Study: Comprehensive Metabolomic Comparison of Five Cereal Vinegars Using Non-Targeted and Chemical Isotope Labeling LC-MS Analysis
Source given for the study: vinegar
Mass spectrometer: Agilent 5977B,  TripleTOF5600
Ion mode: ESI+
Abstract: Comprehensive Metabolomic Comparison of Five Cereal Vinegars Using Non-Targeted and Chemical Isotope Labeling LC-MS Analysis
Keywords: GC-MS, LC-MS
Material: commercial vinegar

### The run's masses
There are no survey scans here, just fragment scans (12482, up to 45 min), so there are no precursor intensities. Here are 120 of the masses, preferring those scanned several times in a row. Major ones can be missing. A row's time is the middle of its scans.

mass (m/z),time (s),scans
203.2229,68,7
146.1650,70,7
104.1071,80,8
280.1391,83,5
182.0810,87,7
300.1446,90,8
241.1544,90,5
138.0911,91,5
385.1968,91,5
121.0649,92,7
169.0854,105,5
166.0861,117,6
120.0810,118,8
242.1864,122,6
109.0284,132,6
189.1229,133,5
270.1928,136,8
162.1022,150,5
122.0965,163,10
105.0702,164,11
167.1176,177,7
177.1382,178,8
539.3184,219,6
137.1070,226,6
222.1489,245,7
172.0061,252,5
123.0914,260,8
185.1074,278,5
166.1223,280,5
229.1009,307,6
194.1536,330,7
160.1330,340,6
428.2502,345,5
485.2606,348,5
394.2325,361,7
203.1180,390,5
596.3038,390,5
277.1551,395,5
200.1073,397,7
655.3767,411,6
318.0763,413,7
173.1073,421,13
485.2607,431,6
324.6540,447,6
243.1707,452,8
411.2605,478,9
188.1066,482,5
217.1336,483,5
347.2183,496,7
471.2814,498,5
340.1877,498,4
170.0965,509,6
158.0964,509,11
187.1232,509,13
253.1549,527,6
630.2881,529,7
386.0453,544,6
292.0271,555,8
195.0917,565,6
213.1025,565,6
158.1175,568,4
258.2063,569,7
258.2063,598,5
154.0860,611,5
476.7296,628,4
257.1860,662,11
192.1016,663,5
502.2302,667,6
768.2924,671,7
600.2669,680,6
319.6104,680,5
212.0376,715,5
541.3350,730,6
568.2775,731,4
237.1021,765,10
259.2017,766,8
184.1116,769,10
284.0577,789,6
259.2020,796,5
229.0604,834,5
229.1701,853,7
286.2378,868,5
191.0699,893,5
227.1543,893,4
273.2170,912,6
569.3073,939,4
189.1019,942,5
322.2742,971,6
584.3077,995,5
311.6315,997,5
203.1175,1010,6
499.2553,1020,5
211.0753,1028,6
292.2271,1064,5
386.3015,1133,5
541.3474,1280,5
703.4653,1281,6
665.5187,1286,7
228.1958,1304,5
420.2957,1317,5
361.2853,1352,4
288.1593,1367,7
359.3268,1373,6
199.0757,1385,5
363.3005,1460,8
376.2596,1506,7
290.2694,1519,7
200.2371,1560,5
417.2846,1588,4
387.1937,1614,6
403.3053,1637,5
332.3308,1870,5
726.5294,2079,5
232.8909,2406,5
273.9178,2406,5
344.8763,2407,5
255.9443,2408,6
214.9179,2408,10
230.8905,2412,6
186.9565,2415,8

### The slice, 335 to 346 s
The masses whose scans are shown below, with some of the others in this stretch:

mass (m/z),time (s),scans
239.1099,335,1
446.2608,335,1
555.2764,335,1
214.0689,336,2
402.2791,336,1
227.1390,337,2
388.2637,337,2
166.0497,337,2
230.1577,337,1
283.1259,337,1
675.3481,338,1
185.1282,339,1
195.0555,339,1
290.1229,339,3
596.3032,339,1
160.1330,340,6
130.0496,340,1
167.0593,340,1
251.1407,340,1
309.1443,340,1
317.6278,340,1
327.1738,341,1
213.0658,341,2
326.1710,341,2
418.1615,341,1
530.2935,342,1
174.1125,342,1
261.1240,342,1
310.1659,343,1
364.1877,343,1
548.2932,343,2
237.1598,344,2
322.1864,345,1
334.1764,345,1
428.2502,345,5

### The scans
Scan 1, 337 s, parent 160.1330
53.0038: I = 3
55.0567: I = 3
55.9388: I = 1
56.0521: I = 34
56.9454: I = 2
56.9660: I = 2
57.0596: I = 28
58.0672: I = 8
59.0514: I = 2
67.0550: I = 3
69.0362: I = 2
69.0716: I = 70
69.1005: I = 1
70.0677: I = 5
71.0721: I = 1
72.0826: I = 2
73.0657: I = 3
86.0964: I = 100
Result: Ion formula C8H18NO2+; adduct and structure open. Some main peaks are unassigned, so the spectrum may be mixed.

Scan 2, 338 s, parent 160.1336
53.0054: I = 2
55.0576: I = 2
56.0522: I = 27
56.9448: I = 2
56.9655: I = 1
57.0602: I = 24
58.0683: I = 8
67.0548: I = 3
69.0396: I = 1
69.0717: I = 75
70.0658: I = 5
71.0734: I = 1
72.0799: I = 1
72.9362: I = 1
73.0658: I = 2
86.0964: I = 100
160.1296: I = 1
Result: Ion formula C8H18NO2+; adduct and structure open. Some main peaks are unassigned, so the spectrum may be mixed.

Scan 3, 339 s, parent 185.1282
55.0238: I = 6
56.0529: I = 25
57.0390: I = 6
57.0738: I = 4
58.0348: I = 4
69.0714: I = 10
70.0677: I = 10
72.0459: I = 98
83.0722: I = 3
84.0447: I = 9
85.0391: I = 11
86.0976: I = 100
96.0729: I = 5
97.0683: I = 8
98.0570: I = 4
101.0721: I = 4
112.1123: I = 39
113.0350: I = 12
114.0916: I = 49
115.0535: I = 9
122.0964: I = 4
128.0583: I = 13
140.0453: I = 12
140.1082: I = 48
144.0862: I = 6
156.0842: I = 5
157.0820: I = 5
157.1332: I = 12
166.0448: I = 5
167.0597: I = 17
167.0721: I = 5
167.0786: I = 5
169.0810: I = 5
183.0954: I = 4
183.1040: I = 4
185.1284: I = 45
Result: C9H17N2O2+; most likely C9H16N2O2 as [M+H]+. No structure assigned.
Structure candidates for C9H16N2O2 [M+H]+, most likely first:
  3-[(2S)-Butan-2-yl]-6-methylpiperazine-2,5-dione, CCC(C)C1NC(=O)C(C)NC1=O (0.16)
  3-methyl-6-(2-methylpropyl)piperazine-2,5-dione, CC(C)CC1NC(=O)C(C)NC1=O (0.07)
  not listed (0.77)
Annotated peaks:
  185.1284 = C9H17N2O2+ (precursor)
  157.1332 = C8H17N2O+ (loss of CO)
  140.1082 = C8H14NO+ (loss of CH3NO)
  122.0964 = C8H12N+ (loss of CH5NO2)
  114.0916 = C6H12NO+ (loss of C3H5NO)
  113.0350 = C4H5N2O2+ (loss of C5H12)
  112.1123 = C7H14N+ (loss of C2H3NO2)
  101.0721 = C4H9N2O+ (loss of C5H8O)
  86.0976 = C5H12N+ (loss of C4H5NO2)
  85.0391 = C3H5N2O+ (loss of C6H12O)
  84.0447 = C4H6NO+ (loss of C5H11NO)

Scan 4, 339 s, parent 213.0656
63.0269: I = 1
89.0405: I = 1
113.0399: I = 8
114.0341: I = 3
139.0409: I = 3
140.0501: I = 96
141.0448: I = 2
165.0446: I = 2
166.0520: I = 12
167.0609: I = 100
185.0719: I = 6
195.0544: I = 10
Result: C12H9N2O2+; most likely C12H8N2O2 as [M+H]+. No structure assigned.
Annotated peaks:
  195.0544 = C12H7N2O+ (loss of H2O)
  185.0719 = C11H9N2O+ (loss of CO)
  167.0609 = C11H7N2+ (loss of CH2O2)
  166.0520 = C11H6N2+•
  140.0501 = C10H6N+ (loss of C2H3NO2)
  113.0399 = C9H5+ (loss of C3H4N2O2)

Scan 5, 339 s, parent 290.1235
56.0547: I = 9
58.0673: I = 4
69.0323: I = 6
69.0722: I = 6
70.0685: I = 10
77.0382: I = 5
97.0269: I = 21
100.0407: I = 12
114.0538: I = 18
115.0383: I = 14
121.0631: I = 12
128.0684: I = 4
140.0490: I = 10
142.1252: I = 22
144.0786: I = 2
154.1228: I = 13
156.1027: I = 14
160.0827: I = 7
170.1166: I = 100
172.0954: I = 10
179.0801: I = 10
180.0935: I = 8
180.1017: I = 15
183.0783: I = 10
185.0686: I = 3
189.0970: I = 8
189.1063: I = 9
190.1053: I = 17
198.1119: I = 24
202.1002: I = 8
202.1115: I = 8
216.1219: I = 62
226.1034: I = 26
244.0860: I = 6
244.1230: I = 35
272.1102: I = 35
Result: Low-mass fragments fit 100.0407 C4H6NO2+, 77.0382 C6H5+.

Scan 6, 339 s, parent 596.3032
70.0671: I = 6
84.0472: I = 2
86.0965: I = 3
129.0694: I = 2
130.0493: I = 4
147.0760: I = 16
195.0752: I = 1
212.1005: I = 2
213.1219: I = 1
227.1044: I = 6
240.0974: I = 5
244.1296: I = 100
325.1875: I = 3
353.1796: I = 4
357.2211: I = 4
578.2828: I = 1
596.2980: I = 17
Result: C26H42N7O9+; most likely C26H41N7O9 as [M+H]+. No structure assigned.
Annotated peaks:
  147.0760 = C5H11N2O3+

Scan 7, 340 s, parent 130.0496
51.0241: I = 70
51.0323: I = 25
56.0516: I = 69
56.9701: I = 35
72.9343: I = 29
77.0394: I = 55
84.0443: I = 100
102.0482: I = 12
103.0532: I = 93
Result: Ion formula C5H8NO3+; adduct and structure open.

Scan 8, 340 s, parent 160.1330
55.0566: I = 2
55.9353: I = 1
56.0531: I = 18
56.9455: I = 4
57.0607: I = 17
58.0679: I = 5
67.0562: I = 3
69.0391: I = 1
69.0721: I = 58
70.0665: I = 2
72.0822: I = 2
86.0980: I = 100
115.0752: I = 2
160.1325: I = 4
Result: Ion formula probably C8H18NO2+. This spectrum alone may not be enough to confirm it. Some main peaks are unassigned, so the spectrum may be mixed.

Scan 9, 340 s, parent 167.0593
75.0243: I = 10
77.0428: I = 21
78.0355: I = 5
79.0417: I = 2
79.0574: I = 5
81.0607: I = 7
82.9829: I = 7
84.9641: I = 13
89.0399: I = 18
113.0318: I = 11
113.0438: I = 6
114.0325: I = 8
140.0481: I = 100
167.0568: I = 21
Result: Ion formula C11H7N2+; adduct and structure open. May be an in-source fragment.

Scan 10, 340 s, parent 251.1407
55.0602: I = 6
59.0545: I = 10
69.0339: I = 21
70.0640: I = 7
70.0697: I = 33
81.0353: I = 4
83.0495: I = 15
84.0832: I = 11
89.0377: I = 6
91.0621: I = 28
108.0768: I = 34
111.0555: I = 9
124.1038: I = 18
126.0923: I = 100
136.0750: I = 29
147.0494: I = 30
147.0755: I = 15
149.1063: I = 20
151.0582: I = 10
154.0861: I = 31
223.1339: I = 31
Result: Low-mass fragments fit 126.0923 C7H12NO+, 111.0555 C5H7N2O+.

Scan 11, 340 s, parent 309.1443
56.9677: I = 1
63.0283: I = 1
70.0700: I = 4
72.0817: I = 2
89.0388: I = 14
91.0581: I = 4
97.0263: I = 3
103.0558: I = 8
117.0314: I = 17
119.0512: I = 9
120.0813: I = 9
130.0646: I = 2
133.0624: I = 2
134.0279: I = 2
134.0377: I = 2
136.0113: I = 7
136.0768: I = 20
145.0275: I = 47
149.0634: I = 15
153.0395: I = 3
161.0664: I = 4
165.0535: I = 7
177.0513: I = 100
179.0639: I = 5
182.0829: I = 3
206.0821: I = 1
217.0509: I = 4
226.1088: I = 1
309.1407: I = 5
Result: Ion formula probably C15H21N2O5+. This ion alone may not settle the call.
Annotated peaks:
  217.0509 = C12H9O4+
  177.0513 = C5H9N2O5+ (loss of C10H12)
  136.0768 = C8H10NO+ (loss of C7H11NO4)
  120.0813 = C8H10N+ (loss of C7H11NO5)
  89.0388 = C7H5+

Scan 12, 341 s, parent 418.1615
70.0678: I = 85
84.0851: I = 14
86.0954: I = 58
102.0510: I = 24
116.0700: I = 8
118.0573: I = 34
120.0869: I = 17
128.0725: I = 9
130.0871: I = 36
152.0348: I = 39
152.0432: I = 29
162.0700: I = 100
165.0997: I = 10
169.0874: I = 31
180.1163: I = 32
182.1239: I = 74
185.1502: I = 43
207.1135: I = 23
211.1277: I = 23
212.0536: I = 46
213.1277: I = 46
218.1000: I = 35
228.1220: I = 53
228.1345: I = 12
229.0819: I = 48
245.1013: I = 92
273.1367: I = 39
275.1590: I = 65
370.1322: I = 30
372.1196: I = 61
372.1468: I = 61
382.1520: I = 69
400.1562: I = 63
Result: Neutral losses: C2H6O to 372.1196. Low-mass fragments fit 130.0871 C6H12NO2+, 116.0700 C5H10NO2+.

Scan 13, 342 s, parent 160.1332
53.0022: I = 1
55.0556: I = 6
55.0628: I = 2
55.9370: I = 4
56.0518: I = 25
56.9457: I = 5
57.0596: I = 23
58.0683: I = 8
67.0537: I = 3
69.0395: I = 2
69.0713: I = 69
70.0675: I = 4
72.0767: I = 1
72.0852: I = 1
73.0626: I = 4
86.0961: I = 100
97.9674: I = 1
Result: Ion formula C8H18NO2+; adduct and structure open.

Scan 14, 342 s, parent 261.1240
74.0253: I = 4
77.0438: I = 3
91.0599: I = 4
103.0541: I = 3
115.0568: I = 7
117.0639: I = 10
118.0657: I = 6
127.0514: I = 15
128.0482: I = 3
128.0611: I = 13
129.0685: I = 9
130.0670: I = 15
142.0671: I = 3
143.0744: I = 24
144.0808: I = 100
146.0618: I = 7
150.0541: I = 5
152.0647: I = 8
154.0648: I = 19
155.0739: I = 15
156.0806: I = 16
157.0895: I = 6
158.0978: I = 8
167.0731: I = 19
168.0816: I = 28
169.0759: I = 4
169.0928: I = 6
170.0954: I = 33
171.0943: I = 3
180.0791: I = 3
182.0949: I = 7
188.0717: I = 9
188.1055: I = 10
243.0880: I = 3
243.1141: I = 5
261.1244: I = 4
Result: C14H17N2O3+; most likely C14H16N2O3 as [M+H]+. No structure assigned.
Annotated peaks:
  261.1244 = C14H17N2O3+ (precursor)
  243.1141 = C14H15N2O2+ (loss of H2O)
  188.0717 = C11H10NO2+ (loss of C3H7NO)
  168.0816 = C12H10N+ (loss of C2H7NO3)
  167.0731 = C12H9N+•
  158.0978 = C11H12N+ (loss of C3H5NO3)
  156.0806 = C11H10N+ (loss of C3H7NO3)
  155.0739 = C11H9N+•
  154.0648 = C11H8N+ (loss of C3H9NO3)
  144.0808 = C10H10N+ (loss of C4H7NO3)
  143.0744 = C10H9N+•
  127.0514 = C5H7N2O2+ (loss of C9H10O)
  118.0657 = C8H8N+ (loss of C6H9NO3)

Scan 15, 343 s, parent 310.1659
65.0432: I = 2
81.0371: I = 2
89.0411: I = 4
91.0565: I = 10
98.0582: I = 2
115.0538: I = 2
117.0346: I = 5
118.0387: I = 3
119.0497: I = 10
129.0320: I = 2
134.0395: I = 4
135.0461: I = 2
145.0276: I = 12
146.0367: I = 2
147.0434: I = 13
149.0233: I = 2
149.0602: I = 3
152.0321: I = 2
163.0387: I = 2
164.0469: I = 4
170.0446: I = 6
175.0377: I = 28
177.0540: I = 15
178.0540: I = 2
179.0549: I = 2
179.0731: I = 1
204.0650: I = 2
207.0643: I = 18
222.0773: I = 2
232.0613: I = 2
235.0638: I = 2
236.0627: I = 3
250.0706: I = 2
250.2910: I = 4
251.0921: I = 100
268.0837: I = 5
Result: C16H24NO5, [M]+: Sinapine or an isomer (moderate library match). c1(O)c(OC)cc(C=CC(=O)OCC[N+](C)(C)C)cc1OC.
Annotated peaks:
  251.0921 = C13H15O5+ (loss of C3H9N)
  207.0643 = C11H11O4+ (loss of C5H13NO)
  163.0387 = C9H7O3+ (loss of C7H17NO2)
  149.0233 = C8H5O3+ (loss of C8H19NO2)
  147.0434 = C9H7O2+ (loss of C7H17NO3)
  119.0497 = C8H7O+ (loss of C8H17NO4)
  117.0346 = C8H5O+ (loss of C8H19NO4)
  115.0538 = C9H7+ (loss of C7H17NO5)

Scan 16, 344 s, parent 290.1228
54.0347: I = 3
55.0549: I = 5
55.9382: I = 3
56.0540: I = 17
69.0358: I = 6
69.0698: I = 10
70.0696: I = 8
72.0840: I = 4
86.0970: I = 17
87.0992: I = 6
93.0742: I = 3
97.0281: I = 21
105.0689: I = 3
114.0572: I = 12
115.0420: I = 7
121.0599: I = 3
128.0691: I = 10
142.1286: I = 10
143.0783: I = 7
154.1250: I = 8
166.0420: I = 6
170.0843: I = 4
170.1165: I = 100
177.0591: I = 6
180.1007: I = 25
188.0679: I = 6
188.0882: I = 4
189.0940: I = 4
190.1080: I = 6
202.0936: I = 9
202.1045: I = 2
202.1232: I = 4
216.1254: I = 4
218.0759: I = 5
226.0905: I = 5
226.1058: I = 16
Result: Ion formula probably C12H20NO7+.

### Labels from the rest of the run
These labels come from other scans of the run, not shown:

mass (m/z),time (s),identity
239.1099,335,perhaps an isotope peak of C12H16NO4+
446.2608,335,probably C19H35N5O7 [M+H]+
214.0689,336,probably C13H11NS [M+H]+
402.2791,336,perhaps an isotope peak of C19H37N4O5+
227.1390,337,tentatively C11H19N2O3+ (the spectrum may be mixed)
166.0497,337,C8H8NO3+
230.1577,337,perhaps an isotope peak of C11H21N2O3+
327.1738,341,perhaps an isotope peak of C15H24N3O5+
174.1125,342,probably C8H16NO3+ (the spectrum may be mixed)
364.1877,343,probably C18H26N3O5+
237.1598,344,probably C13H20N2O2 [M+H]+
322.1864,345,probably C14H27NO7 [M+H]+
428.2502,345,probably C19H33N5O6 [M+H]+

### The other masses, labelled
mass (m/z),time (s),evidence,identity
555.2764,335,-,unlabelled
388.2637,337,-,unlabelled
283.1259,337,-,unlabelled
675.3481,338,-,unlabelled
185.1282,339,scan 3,probably C9H16N2O2 [M+H]+
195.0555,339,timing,probably [M+H-H2O]+ of the molecule that gives 213.0658 (C12H8N2O2)
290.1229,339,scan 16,tentatively C12H20NO7+
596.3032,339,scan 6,probably C26H41N7O9 [M+H]+
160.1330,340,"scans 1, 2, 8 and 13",probably C8H18NO2+ (the spectrum may be mixed)
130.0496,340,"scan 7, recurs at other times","probably C5H8NO3+ (perhaps background, or a peak's tail)"
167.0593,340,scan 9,probably C11H7N2+
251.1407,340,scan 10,unlabelled
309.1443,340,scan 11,tentatively C15H21N2O5+
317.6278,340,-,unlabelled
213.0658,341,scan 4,probably C12H8N2O2 [M+H]+
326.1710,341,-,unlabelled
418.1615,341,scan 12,unlabelled
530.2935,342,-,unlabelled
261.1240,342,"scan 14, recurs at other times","probably C14H16N2O3 [M+H]+ (perhaps background, or a peak's tail)"
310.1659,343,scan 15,"tentatively Sinapine or an isomer, C16H24NO5 [M]+"
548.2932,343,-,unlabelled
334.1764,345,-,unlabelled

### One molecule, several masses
- At 341 s, 2 masses probably come from one molecule, C12H8N2O2: 213.0658 [M+H]+ and 195.0555 [M+H-H2O]+.